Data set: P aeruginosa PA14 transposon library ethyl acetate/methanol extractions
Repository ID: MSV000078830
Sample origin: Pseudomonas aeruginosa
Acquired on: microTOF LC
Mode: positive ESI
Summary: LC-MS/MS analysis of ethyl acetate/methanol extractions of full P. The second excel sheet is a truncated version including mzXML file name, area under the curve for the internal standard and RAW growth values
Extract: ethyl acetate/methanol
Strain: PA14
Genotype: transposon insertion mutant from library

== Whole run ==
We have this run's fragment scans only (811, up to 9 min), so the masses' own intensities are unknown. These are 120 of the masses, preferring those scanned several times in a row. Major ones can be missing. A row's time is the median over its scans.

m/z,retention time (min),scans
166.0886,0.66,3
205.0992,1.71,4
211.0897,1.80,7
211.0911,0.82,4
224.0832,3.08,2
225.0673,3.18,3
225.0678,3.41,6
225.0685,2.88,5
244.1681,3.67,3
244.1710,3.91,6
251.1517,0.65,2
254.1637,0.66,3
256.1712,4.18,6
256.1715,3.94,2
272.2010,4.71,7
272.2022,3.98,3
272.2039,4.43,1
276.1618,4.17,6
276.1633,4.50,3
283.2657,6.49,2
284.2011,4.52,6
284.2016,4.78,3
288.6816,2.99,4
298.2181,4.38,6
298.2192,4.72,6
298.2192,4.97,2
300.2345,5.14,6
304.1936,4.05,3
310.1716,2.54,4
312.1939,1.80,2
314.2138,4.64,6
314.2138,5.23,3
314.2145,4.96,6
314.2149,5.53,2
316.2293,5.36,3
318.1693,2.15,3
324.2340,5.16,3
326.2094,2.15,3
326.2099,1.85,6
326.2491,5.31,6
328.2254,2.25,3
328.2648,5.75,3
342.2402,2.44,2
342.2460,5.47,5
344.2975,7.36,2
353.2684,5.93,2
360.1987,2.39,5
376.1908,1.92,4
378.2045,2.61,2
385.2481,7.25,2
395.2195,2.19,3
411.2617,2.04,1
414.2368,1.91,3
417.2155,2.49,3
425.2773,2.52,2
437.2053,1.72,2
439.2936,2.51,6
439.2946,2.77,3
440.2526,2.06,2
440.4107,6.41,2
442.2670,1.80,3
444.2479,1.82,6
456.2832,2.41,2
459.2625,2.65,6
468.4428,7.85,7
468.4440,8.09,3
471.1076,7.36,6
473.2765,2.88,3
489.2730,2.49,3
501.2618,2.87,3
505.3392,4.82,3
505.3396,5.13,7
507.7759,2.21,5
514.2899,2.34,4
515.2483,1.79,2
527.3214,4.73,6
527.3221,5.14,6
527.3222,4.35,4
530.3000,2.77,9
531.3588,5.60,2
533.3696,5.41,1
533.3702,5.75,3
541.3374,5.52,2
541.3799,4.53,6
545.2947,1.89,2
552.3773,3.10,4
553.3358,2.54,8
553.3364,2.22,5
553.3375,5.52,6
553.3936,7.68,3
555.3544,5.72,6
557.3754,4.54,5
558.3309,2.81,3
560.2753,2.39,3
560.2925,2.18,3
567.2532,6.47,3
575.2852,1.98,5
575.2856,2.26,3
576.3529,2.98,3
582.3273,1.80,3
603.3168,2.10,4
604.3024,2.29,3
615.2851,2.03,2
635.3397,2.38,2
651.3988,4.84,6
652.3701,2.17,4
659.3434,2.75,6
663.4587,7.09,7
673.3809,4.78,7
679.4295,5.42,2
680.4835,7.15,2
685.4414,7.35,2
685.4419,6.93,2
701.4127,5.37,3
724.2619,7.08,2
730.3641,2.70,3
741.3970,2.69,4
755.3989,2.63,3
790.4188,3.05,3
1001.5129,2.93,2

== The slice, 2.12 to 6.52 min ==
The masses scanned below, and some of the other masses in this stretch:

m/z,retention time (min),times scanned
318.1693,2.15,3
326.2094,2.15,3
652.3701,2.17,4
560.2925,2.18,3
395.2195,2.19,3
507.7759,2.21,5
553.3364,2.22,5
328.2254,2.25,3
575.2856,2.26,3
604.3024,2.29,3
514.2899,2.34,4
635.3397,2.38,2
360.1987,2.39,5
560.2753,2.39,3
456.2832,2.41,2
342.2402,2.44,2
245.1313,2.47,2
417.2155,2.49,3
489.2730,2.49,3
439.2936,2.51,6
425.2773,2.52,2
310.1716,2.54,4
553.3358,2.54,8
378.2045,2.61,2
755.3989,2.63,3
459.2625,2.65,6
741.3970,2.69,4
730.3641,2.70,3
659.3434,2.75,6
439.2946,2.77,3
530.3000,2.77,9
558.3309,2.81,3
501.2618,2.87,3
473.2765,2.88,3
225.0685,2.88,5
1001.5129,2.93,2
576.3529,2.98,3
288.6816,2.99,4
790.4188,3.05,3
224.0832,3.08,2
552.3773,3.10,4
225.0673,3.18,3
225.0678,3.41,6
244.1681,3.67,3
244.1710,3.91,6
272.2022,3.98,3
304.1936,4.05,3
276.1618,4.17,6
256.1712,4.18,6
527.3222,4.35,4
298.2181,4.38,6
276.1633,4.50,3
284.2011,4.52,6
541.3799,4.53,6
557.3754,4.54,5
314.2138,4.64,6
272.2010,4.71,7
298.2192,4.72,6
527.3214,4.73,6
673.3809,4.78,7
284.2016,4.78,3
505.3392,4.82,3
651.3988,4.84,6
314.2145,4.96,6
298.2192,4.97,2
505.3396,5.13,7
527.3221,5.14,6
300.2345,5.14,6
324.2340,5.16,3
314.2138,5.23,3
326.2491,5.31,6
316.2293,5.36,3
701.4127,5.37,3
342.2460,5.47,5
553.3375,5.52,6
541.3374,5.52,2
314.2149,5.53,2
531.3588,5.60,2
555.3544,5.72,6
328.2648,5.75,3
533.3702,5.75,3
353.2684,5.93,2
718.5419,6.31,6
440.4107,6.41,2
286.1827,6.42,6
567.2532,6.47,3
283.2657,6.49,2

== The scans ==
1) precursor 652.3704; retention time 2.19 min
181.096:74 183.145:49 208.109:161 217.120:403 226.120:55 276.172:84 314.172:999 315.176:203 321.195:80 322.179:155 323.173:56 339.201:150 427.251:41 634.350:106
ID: Fragment formulas: 634.350 C30H48N7O8+, 226.120 C10H16N3O3+, 208.109 C10H14N3O2+. Ion C30H50N7O9+, likely [M+H]+ of C30H49N7O9; structure open.
Possible structures for C30H49N7O9 [M+H]+ (probability): CC(C)CC(NC(=O)C1CCCN1C(=O)C(N)CCC(N)=O)C(=O)N1CCCC1C(=O)N1CCCC1C(=O)NC(C(=O)O)C(C)O (in silico): 0.13; other: 0.87

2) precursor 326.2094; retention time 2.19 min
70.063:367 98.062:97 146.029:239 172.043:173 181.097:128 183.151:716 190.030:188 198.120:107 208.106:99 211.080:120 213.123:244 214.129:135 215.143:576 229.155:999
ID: Ion formula probably C16H28N3O4+.
Possible structures for C16H27N3O4 [M+H]+ (probability): Pro-Pro-Ile, CCC(C)C(NC(=O)C1CCCN1C(=O)C1CCCN1)C(=O)O: 0.10; Ile-Pro-Pro, CCC(C)C(N)C(=O)N1CCCC1C(=O)N1CCCC1C(=O)O: 0.09; Pro-Ile-Pro, CCC(C)C(NC(=O)C1CCCN1)C(=O)N1CCCC1C(=O)O: 0.08; Pro-Leu-Pro, CC(C)CC(NC(=O)C1CCCN1)C(=O)N1CCCC1C(=O)O: 0.03; other: 0.70

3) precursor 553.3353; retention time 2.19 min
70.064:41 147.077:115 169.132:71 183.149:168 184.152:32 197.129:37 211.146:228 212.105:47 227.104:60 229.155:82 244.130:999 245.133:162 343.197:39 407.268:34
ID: Tentatively CC(C)CC(N)C(=O)N1CCCC1C(=O)NC(C(=O)N1CCCC1C(=O)NC(CCC(N)=O)C(=O)O)C(C)C or a related isomer (C26H44N6O7, [M+H]+).

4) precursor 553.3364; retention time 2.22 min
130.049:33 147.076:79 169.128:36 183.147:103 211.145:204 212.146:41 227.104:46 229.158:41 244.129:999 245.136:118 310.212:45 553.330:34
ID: Ion C26H45N6O7+, likely [M+H]+ of C26H44N6O7; structure open. This scan alone may not settle the call.

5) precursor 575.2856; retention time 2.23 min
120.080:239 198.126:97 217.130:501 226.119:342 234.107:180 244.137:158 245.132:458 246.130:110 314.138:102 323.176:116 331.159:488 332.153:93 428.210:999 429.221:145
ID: Assigned ions: 245.132 C19H17+, 226.119 C10H16N3O3+, 217.130 C8H17N4O3+. [M+H]+ of C27H38N6O8; probably NC(=O)CCC(NC(=O)C1CCCN1C(=O)C1CCCN1C(=O)C(N)Cc1ccccc1)C(=O)NC(CO)C(=O)O or a near isomer.

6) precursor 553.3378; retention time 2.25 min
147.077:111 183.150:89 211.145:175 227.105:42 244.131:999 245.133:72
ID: Tentatively CC(C)CC(N)C(=O)N1CCCC1C(=O)NC(C(=O)N1CCCC1C(=O)NC(CCC(N)=O)C(=O)O)C(C)C or a related isomer (C26H44N6O7, [M+H]+).

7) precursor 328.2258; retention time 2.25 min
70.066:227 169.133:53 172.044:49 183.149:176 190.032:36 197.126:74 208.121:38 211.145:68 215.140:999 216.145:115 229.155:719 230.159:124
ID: Ion formula probably C16H30N3O4+. This scan alone may not settle the call.
Possible structures for C16H29N3O4 [M+H]+ (probability): Ile-Pro-Val, CCC(C)C(N)C(=O)N1CCCC1C(=O)NC(C(=O)O)C(C)C: 0.15; Leu-Pro-Val, CC(C)CC(N)C(=O)N1CCCC1C(=O)NC(C(=O)O)C(C)C: 0.05; CCC(C)C(NC(=O)C1CCCN1C(=O)C(N)C(C)C)C(=O)O: 0.04; other: 0.76

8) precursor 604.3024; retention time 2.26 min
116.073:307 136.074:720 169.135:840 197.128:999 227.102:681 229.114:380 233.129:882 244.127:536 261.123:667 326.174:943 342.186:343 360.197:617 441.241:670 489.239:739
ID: Tentatively beta-casochemotide-1, CC(C)C(NC(=O)C1CCCN1C(=O)C(N)Cc1ccc(O)cc1)C(=O)NC(CCC(=O)O)C(=O)N1CCCC1C(=O)O or a related isomer (C29H41N5O9, [M+H]+). This scan alone may not settle the call.
Possible structures for C29H41N5O9 [M+H]+ (probability): beta-casochemotide-1, CC(C)C(NC(=O)C1CCCN1C(=O)C(N)Cc1ccc(O)cc1)C(=O)NC(CCC(=O)O)C(=O)N1CCCC1C(=O)O: 0.37; other: 0.63

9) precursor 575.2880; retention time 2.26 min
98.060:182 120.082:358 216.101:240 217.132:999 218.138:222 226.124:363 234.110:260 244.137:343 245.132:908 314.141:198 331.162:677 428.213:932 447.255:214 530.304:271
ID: Tentatively NC(=O)CCC(NC(=O)C1CCCN1C(=O)C1CCCN1C(=O)C(N)Cc1ccccc1)C(=O)NC(CO)C(=O)O or a related isomer (C27H38N6O8, [M+H]+). This scan alone may not settle the call.

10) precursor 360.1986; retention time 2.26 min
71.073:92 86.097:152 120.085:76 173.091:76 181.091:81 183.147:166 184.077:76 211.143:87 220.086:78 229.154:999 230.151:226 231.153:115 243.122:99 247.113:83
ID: Ion formula probably C16H30N3O4S+. This scan alone may not settle the call.
Possible structures for C16H29N3O4S [M+H]+ (probability): Met-Pro-Ile, CCC(C)C(NC(=O)C1CCCN1C(=O)C(N)CCSC)C(=O)O: 0.13; CSCCC(N)C(=O)N1CCC(C(=O)NC(C(=O)O)C(C)C)CC1: 0.09; Met-Pro-Leu, CSCCC(N)C(=O)N1CCCC1C(=O)NC(CC(C)C)C(=O)O: 0.07; other: 0.71

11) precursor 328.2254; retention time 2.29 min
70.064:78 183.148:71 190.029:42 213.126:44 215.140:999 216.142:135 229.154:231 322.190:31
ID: Tentatively CCC(C)C(NC(=O)C1CCCN1C(=O)C(N)C(C)C)C(=O)O or a related isomer (C16H29N3O4, [M+H]+).

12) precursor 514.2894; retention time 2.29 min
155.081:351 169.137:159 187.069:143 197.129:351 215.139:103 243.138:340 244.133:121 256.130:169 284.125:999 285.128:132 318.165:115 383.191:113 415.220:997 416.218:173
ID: Ion C23H40N5O8+, likely [M+H]+ of C23H39N5O8; structure open. This scan alone may not settle the call.

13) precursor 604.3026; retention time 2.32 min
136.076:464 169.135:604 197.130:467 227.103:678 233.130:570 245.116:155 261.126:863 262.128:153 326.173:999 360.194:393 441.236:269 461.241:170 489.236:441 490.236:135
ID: Tentatively beta-casochemotide-1, CC(C)C(NC(=O)C1CCCN1C(=O)C(N)Cc1ccc(O)cc1)C(=O)NC(CCC(=O)O)C(=O)N1CCCC1C(=O)O or a related isomer (C29H41N5O9, [M+H]+). This scan alone may not settle the call.
Possible structures for C29H41N5O9 [M+H]+ (probability): beta-casochemotide-1, CC(C)C(NC(=O)C1CCCN1C(=O)C(N)Cc1ccc(O)cc1)C(=O)NC(CCC(=O)O)C(=O)N1CCCC1C(=O)O: 0.37; other: 0.63

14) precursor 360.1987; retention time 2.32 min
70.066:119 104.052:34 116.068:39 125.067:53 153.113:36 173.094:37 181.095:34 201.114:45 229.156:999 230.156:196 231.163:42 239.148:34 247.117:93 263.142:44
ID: Ion formula probably C16H30N3O4S+. This scan alone may not settle the call.
Possible structures for C16H29N3O4S [M+H]+ (probability): Met-Pro-Ile, CCC(C)C(NC(=O)C1CCCN1C(=O)C(N)CCSC)C(=O)O: 0.24; Met-Pro-Leu, CSCCC(N)C(=O)N1CCCC1C(=O)NC(CC(C)C)C(=O)O: 0.05; CSCCC(N)C(=O)N1CCC(C(=O)NC(C(=O)O)C(C)C)CC1: 0.03; other: 0.68

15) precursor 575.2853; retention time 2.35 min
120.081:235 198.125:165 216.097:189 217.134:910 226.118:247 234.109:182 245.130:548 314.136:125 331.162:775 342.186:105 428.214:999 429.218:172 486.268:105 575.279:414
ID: Tentatively NC(=O)CCC(NC(=O)C1CCCN1C(=O)C1CCCN1C(=O)C(N)Cc1ccccc1)C(=O)NC(CO)C(=O)O or a related isomer (C27H38N6O8, [M+H]+). This scan alone may not settle the call.

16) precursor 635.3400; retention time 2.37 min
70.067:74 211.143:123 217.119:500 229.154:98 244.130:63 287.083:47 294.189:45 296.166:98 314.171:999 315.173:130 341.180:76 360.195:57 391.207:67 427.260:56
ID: Ion formula probably C30H47N6O9+. This scan alone may not settle the call.

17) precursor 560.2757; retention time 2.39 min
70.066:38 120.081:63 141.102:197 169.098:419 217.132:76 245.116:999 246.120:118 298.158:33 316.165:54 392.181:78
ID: Assigned ions: 169.098 C8H13N2O2+, 141.102 C7H13N2O+, 120.081 C8H10N+. [M+H]+ of C27H37N5O8; probably CC(N)C(=O)N1CCCC1C(=O)NC(Cc1ccccc1)C(=O)N1CCCC1C(=O)NC(CCC(=O)O)C(=O)O or a near isomer.

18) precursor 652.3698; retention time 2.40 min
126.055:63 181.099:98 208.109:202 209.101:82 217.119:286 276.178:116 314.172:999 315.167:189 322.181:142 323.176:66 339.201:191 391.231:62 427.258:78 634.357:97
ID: Fragments: 634.357 C30H48N7O8+, 126.055 C6H8NO2+. Ion C30H50N7O9+, likely [M+H]+ of C30H49N7O9; structure open. Likely class: Polypeptides.
Possible structures for C30H49N7O9 [M+H]+ (probability): CC(C)CC(NC(=O)C1CCCN1C(=O)C(N)CCC(N)=O)C(=O)N1CCCC1C(=O)N1CCCC1C(=O)NC(C(=O)O)C(C)O (in silico): 0.13; other: 0.87

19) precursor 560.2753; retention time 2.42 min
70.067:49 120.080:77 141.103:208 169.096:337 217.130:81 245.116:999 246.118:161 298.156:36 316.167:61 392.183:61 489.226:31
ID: [M+H]+ of C27H37N5O8; probably CC(N)C(=O)N1CCCC1C(=O)NC(Cc1ccccc1)C(=O)N1CCCC1C(=O)NC(CCC(=O)O)C(=O)O or a near isomer.

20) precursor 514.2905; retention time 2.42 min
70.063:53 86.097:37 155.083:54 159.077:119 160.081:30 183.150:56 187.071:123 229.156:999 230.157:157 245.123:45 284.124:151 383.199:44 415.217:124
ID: Ion C23H40N5O8+, likely [M+H]+ of C23H39N5O8; structure open. This scan alone may not settle the call.

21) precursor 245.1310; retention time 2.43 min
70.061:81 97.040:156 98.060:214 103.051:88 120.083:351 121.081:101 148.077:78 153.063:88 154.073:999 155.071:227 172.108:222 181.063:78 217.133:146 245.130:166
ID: Tentatively cyclo(L-Phe-D-Pro), O=C1NC(Cc2ccccc2)C(=O)N2CCCC12 or a related isomer (C14H16N2O2, [M+H]+). This scan alone may not settle the call.
Possible structures for C14H16N2O2 [M+H]+ (probability): cyclo(L-Phe-D-Pro), O=C1NC(Cc2ccccc2)C(=O)N2CCCC12: 0.36; other: 0.64

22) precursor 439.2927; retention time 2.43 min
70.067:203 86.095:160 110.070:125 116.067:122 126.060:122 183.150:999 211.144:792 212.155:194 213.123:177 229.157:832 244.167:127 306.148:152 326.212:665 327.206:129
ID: Ion C22H39N4O5+, likely [M+H]+ of C22H38N4O5; structure open. This scan alone may not settle the call.
Possible structures for C22H38N4O5 [M+H]+ (probability): CCC(C)C(N)C(=O)N1CCCC1C(=O)NC(CC(C)C)C(=O)N1CCCC1C(=O)O (in silico): 0.06; CC(C)CC(N)C(=O)N1CCCC1C(=O)NC(CC(C)C)C(=O)N1CCCC1C(=O)O (in silico): 0.05; CCC(C)C(NC(=O)C1CCCN1C(=O)C(N)CC(C)C)C(=O)N1CCCC1C(=O)O (in silico): 0.03; other: 0.86

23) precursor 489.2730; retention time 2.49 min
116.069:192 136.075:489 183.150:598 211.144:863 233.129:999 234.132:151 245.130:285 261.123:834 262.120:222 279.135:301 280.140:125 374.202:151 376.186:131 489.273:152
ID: Tentatively CC(C)CC(N)C(=O)N1CCCC1C(=O)NC(Cc1ccc(O)cc1)C(=O)N1CCCC1C(=O)O or a related isomer (C25H36N4O6, [M+H]+). Likely class: Polypeptides. This scan alone may not settle the call.
Possible structures for C25H36N4O6 [M+H]+ (probability): CC(C)CC(N)C(=O)N1CCCC1C(=O)NC(Cc1ccc(O)cc1)C(=O)N1CCCC1C(=O)O: 0.30; CCC(C)C(N)C(=O)N1CCCC1C(=O)NC(Cc1ccc(O)cc1)C(=O)N1CCCC1C(=O)O (in silico): 0.05; other: 0.65

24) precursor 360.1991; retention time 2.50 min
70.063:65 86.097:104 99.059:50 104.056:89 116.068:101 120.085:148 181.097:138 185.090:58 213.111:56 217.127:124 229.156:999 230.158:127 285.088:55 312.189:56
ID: Ion formula probably C16H30N3O4S+. This scan alone may not settle the call.
Possible structures for C16H29N3O4S [M+H]+ (probability): Met-Pro-Ile, CCC(C)C(NC(=O)C1CCCN1C(=O)C(N)CCSC)C(=O)O: 0.21; Met-Pro-Leu, CSCCC(N)C(=O)N1CCCC1C(=O)NC(CC(C)C)C(=O)O: 0.05; other: 0.74

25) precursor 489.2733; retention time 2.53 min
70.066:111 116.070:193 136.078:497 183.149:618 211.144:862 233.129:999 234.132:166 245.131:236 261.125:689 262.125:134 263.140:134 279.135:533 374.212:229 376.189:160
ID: Tentatively CC(C)CC(N)C(=O)N1CCCC1C(=O)NC(Cc1ccc(O)cc1)C(=O)N1CCCC1C(=O)O or a related isomer (C25H36N4O6, [M+H]+).
Possible structures for C25H36N4O6 [M+H]+ (probability): CC(C)CC(N)C(=O)N1CCCC1C(=O)NC(Cc1ccc(O)cc1)C(=O)N1CCCC1C(=O)O: 0.34; CCC(C)C(N)C(=O)N1CCCC1C(=O)NC(Cc1ccc(O)cc1)C(=O)N1CCCC1C(=O)O (in silico): 0.06; other: 0.60

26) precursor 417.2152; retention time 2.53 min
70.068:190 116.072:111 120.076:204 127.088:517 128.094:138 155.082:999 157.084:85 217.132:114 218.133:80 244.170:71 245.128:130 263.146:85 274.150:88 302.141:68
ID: Assigned ions: 245.128 C14H17N2O2+, 155.082 C7H11N2O2+, 127.088 C6H11N2O+, 120.076 C3H10N3O2+. Ion formula probably C21H29N4O5+.
Possible structures for C21H28N4O5 [M+H]+ (probability): NC(Cc1ccccc1)C(=O)N1CCCC1C(=O)NCC(=O)N1CCCC1C(=O)O: 0.31; other: 0.69

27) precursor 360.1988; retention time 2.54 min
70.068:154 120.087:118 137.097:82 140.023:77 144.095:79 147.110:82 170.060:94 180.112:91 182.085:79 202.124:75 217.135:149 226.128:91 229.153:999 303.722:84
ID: Ion formula probably C16H30N3O4S+. This scan alone may not settle the call.
Possible structures for C16H29N3O4S [M+H]+ (probability): Met-Pro-Ile, CCC(C)C(NC(=O)C1CCCN1C(=O)C(N)CCSC)C(=O)O: 0.24; Met-Pro-Leu, CSCCC(N)C(=O)N1CCCC1C(=O)NC(CC(C)C)C(=O)O: 0.04; CSCCC(N)C(=O)N1CCC(C(=O)NC(C(=O)O)C(C)C)CC1: 0.04; other: 0.68

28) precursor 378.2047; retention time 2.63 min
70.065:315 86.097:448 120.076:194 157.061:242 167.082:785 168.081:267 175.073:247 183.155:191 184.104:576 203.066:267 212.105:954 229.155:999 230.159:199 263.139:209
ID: Ion formula probably C19H28N3O5+. This scan alone may not settle the call.

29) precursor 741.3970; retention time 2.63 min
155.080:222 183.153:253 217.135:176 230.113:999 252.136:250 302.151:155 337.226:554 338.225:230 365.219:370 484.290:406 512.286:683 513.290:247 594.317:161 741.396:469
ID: Tentatively CCC(C)C(NC(=O)C1CCCN1C(=O)CNC(=O)C1CCCN1C(=O)C(N)Cc1ccccc1)C(=O)N1CCCC1C(=O)NC(CC(N)=O)C(=O)O or a related isomer (C36H52N8O9, [M+H]+).

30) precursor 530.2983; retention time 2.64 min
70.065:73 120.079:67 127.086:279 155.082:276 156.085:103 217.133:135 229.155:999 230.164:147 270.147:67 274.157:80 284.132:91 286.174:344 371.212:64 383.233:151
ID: Tentatively CCC(C)C(NC(=O)C1CCCN1C(=O)CNC(=O)C1CCCN1C(=O)C(N)Cc1ccccc1)C(=O)O or a related isomer (C27H39N5O6, [M+H]+). Likely class: Polypeptides.
Possible structures for C27H39N5O6 [M+H]+ (probability): CCC(C)C(NC(=O)C1CCCN1C(=O)CNC(=O)C1CCCN1C(=O)C(N)Cc1ccccc1)C(=O)O: 0.36; CC(C)CC(NC(=O)C1CCCN1C(=O)CNC(=O)C1CCCN1C(=O)C(N)Cc1ccccc1)C(=O)O (in silico): 0.08; CCC(C)C(NC(=O)C1CCCN1C(=O)C(Cc1ccccc1)NC(=O)C1CCCN1C(=O)CN)C(=O)O: 0.04; other: 0.52

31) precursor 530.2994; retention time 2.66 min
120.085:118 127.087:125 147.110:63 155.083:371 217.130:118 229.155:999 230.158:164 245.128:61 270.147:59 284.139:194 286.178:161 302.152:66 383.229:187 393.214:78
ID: Peaks explained: 302.152 C16H20N3O3+, 284.139 C16H18N3O2+, 245.128 C14H17N2O2+, 229.155 C11H21N2O3+, 217.130 C8H17N4O3+, 127.087 C6H11N2O+. Tentatively CCC(C)C(NC(=O)C1CCCN1C(=O)CNC(=O)C1CCCN1C(=O)C(N)Cc1ccccc1)C(=O)O or a related isomer (C27H39N5O6, [M+H]+).
Possible structures for C27H39N5O6 [M+H]+ (probability): CCC(C)C(NC(=O)C1CCCN1C(=O)CNC(=O)C1CCCN1C(=O)C(N)Cc1ccccc1)C(=O)O: 0.36; CC(C)CC(NC(=O)C1CCCN1C(=O)CNC(=O)C1CCCN1C(=O)C(N)Cc1ccccc1)C(=O)O (in silico): 0.08; CCC(C)C(NC(=O)C1CCCN1C(=O)C(Cc1ccccc1)NC(=O)C1CCCN1C(=O)CN)C(=O)O: 0.04; other: 0.52

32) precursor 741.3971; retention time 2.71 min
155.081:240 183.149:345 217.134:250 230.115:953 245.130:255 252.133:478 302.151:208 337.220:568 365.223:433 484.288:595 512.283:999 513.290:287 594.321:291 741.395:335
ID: Tentatively CCC(C)C(NC(=O)C1CCCN1C(=O)CNC(=O)C1CCCN1C(=O)C(N)Cc1ccccc1)C(=O)N1CCCC1C(=O)NC(CC(N)=O)C(=O)O or a related isomer (C36H52N8O9, [M+H]+).

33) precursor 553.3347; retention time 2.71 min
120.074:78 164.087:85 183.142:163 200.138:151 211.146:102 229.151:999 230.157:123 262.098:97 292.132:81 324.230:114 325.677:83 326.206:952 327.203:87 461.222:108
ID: Tentatively CCC(C)C(NC(=O)C(N)CC(N)=O)C(=O)N1CCCC1C(=O)N1CCCC1C(=O)NC(CC(C)C)C(=O)O or a related isomer (C26H44N6O7, [M+H]+). Likely class: Polypeptides. This scan alone may not settle the call.
Possible structures for C26H44N6O7 [M+H]+ (probability): CCC(C)C(NC(=O)C(N)CC(N)=O)C(=O)N1CCCC1C(=O)N1CCCC1C(=O)NC(CC(C)C)C(=O)O: 0.28; CCC(C)C(NC(=O)C1CCCN1C(=O)C1CCCN1C(=O)C(NC(=O)C(N)CC(N)=O)C(C)CC)C(=O)O (in silico): 0.08; other: 0.64

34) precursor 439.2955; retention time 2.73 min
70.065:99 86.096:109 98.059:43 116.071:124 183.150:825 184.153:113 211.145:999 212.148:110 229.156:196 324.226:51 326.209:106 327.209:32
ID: Ion C22H39N4O5+, likely [M+H]+ of C22H38N4O5; structure open. Likely class: Polypeptides. This scan alone may not settle the call.
Possible structures for C22H38N4O5 [M+H]+ (probability): CCC(C)C(N)C(=O)N1CCCC1C(=O)NC(CC(C)C)C(=O)N1CCCC1C(=O)O (in silico): 0.06; CC(C)CC(N)C(=O)N1CCCC1C(=O)NC(CC(C)C)C(=O)N1CCCC1C(=O)O (in silico): 0.05; CCC(C)C(NC(=O)C1CCCN1C(=O)C(N)CC(C)C)C(=O)N1CCCC1C(=O)O (in silico): 0.03; other: 0.86

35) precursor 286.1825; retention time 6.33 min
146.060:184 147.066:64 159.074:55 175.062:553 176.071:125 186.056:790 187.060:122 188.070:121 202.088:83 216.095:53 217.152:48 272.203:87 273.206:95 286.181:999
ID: Ion formula probably C18H24NO2+.
Possible structures for C18H23NO2 [M+H]+ (probability): 1-hydroxy-2-(non-1-en-1-yl)quinolin-4-one, CCCCCCCC=Cc1cc(=O)c2ccccc2n1O: 0.15; 1-hydroxy-2-[(E)-non-2-enyl]quinolin-4-one, CCCCCCC=CCc1cc(=O)c2ccccc2n1O: 0.05; other: 0.80

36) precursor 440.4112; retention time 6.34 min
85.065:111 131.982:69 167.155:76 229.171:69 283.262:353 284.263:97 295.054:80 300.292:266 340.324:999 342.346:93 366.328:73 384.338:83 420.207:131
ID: Ion C27H54NO3+, likely [M+H]+ of C27H53NO3; structure open. This scan alone may not settle the call.
Possible structures for C27H53NO3 [M+H]+ (probability): CCCCCCCCCCCCCCCC(=O)OCCN1C(C)(C)CC(O)CC1(C)C (in silico): 0.18; other: 0.82

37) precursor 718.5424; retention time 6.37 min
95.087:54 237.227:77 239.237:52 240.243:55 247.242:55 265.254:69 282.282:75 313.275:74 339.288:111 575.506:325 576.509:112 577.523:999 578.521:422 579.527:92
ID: Assigned product ions: 577.523 C37H69O4+, 575.506 C37H67O4+, 339.288 C21H39O3+. Ion C39H77NO8P+, likely [M+H]+ of C39H76NO8P; structure open. Likely class: Glycerophospholipids.

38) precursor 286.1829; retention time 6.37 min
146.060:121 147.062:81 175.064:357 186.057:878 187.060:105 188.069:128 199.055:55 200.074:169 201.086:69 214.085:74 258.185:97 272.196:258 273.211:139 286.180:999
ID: Ion formula probably C18H24NO2+. This scan alone may not settle the call.
Possible structures for C18H23NO2 [M+H]+ (probability): 1-hydroxy-2-(non-1-en-1-yl)quinolin-4-one, CCCCCCCC=Cc1cc(=O)c2ccccc2n1O: 0.22; 1-hydroxy-2-[(E)-non-2-enyl]quinolin-4-one, CCCCCCC=CCc1cc(=O)c2ccccc2n1O: 0.04; 3-(3-cyclohexylpropyl)-4-hydroxy-1H-quinolin-2-one, O=c1[nH]c2ccccc2c(O)c1CCCC1CCCCC1: 0.04; other: 0.70

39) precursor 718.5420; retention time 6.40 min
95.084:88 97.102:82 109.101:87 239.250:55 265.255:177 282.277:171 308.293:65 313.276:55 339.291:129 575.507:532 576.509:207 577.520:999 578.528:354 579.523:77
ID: Probably PE 34:1, C39H76NO8P, as [M+H]+.

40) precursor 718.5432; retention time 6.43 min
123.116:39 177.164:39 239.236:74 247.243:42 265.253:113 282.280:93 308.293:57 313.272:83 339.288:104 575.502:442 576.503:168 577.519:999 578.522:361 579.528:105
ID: Probably PE 34:1, C39H76NO8P, as [M+H]+.

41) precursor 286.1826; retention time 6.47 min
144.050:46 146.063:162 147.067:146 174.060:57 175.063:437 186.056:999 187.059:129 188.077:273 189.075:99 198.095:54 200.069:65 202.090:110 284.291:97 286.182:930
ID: Probably not a sample metabolite as such: calcium adduct ion, CaC17H28N+.

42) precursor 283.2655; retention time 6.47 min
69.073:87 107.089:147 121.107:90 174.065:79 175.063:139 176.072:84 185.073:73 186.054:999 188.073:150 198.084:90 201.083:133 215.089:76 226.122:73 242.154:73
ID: Ion formula probably C18H35O2+. This scan alone may not settle the call. Much of the strong signal is not assigned to this ion.

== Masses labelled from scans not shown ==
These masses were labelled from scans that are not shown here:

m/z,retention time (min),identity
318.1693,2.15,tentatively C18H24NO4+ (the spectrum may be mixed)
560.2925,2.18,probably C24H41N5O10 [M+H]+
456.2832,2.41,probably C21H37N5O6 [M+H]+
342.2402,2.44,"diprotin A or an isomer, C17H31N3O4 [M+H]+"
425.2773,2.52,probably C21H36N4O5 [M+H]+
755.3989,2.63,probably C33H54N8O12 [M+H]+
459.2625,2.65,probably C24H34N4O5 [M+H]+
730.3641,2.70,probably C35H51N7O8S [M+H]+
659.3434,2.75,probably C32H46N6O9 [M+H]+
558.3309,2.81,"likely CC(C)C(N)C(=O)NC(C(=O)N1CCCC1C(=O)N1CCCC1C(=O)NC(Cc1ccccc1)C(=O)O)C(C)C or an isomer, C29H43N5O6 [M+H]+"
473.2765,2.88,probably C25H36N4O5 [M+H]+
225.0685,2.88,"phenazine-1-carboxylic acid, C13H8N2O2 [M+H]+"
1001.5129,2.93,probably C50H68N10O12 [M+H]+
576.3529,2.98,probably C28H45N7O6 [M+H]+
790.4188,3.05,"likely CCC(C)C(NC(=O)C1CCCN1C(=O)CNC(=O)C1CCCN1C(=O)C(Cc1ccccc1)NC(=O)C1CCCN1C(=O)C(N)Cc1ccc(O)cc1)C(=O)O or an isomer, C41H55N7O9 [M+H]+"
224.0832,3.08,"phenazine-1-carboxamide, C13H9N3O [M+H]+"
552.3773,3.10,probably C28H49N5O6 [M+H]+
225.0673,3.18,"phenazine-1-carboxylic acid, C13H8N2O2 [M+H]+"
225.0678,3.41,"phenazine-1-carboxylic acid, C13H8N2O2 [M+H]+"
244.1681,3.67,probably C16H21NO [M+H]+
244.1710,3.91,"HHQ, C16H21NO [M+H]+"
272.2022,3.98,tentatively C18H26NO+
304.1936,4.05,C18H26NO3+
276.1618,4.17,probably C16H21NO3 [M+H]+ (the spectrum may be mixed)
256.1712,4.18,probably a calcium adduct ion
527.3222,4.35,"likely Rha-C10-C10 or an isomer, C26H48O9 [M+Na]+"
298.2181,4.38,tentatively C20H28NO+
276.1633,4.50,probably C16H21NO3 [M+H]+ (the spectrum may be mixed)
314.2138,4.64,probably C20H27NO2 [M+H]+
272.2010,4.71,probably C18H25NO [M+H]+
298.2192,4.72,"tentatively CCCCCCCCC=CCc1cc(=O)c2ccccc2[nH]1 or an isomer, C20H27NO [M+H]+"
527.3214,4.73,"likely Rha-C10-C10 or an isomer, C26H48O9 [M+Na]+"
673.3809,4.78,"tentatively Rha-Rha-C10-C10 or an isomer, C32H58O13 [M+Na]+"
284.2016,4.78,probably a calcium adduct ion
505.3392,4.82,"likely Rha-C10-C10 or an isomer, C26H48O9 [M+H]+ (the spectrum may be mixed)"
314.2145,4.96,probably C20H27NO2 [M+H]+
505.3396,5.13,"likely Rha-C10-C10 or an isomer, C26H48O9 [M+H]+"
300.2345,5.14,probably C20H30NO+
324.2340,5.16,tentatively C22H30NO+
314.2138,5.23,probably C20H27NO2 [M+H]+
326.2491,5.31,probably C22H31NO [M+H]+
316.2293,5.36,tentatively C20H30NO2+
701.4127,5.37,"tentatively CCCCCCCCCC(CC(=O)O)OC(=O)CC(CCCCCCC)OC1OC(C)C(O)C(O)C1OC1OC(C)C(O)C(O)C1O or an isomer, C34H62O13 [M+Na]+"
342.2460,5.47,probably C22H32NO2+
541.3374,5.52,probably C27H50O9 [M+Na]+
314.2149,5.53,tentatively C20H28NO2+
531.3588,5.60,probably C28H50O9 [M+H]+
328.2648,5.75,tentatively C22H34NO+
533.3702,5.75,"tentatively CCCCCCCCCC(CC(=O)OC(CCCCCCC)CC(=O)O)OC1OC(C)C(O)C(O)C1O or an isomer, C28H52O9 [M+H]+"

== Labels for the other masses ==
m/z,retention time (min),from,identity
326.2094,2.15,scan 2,tentatively C16H28N3O4+
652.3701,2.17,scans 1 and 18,probably C30H49N7O9 [M+H]+
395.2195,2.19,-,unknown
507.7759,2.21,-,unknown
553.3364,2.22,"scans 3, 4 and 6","tentatively CC(C)CC(N)C(=O)N1CCCC1C(=O)NC(C(=O)N1CCCC1C(=O)NC(CCC(N)=O)C(=O)O)C(C)C or an isomer, C26H44N6O7 [M+H]+"
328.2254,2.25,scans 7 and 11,"tentatively CCC(C)C(NC(=O)C1CCCN1C(=O)C(N)C(C)C)C(=O)O or an isomer, C16H29N3O4 [M+H]+"
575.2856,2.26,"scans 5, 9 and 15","likely NC(=O)CCC(NC(=O)C1CCCN1C(=O)C1CCCN1C(=O)C(N)Cc1ccccc1)C(=O)NC(CO)C(=O)O or an isomer, C27H38N6O8 [M+H]+"
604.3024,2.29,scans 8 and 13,"tentatively beta-casochemotide-1 or an isomer, C29H41N5O9 [M+H]+"
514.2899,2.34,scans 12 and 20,probably C23H39N5O8 [M+H]+
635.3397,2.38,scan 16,tentatively C30H47N6O9+
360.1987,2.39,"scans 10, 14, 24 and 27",tentatively C16H30N3O4S+
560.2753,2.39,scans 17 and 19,"likely CC(N)C(=O)N1CCCC1C(=O)NC(Cc1ccccc1)C(=O)N1CCCC1C(=O)NC(CCC(=O)O)C(=O)O or an isomer, C27H37N5O8 [M+H]+"
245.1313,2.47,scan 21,"tentatively cyclo(L-Phe-D-Pro) or an isomer, C14H16N2O2 [M+H]+"
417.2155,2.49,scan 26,tentatively C21H29N4O5+
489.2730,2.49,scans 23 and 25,"tentatively CC(C)CC(N)C(=O)N1CCCC1C(=O)NC(Cc1ccc(O)cc1)C(=O)N1CCCC1C(=O)O or an isomer, C25H36N4O6 [M+H]+"
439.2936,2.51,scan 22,probably C22H38N4O5 [M+H]+
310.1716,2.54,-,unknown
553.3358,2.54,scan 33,"tentatively CCC(C)C(NC(=O)C(N)CC(N)=O)C(=O)N1CCCC1C(=O)N1CCCC1C(=O)NC(CC(C)C)C(=O)O or an isomer, C26H44N6O7 [M+H]+"
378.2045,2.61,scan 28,tentatively C19H28N3O5+
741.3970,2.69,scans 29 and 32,"tentatively CCC(C)C(NC(=O)C1CCCN1C(=O)CNC(=O)C1CCCN1C(=O)C(N)Cc1ccccc1)C(=O)N1CCCC1C(=O)NC(CC(N)=O)C(=O)O or an isomer, C36H52N8O9 [M+H]+"
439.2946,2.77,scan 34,probably C22H38N4O5 [M+H]+
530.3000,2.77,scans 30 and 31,"tentatively CCC(C)C(NC(=O)C1CCCN1C(=O)CNC(=O)C1CCCN1C(=O)C(N)Cc1ccccc1)C(=O)O or an isomer, C27H39N5O6 [M+H]+"
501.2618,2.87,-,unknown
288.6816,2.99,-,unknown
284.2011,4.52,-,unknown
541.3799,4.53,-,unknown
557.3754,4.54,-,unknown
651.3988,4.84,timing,probably [M+H]+ of the molecule that gives 673.3809 (tentatively Rha-Rha-C10-C10 or an isomer)
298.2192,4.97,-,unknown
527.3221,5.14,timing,probably [M+Na]+ of the molecule that gives 505.3396 (likely Rha-C10-C10 or an isomer)
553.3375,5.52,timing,probably [M+Na]+ of the molecule that gives 531.3588 (C28H50O9)
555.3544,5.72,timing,probably [M+Na]+ of the molecule that gives 533.3702 (C28H52O9)
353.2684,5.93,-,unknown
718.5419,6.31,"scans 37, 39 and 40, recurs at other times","likely PE 34:1, C39H76NO8P [M+H]+ (perhaps background, or a peak's tail)"
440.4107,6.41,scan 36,probably C27H53NO3 [M+H]+
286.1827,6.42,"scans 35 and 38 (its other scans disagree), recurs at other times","tentatively C18H24NO2+ (perhaps background, or a peak's tail)"
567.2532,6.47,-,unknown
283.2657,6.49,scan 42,tentatively C18H35O2+ (the spectrum may be mixed)

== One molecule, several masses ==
- At 4.78 min, 2 masses probably come from one molecule, tentatively Rha-Rha-C10-C10 or an isomer (C32H58O13): 673.3809 [M+Na]+ and 651.3988 [M+H]+.
- At 5.13 min, 2 masses probably come from one molecule, likely Rha-C10-C10 or an isomer (C26H48O9): 505.3396 [M+H]+ and 527.3221 [M+Na]+.
- At 5.60 min, 2 masses probably come from one molecule, C28H50O9: 531.3588 [M+H]+ and 553.3375 [M+Na]+.
- At 5.75 min, 2 masses probably come from one molecule, tentatively CCCCCCCCCC(CC(=O)OC(CCCCCCC)CC(=O)O)OC1OC(C)C(O)C(O)C1O or an isomer (C28H52O9): 533.3702 [M+H]+ and 555.3544 [M+Na]+.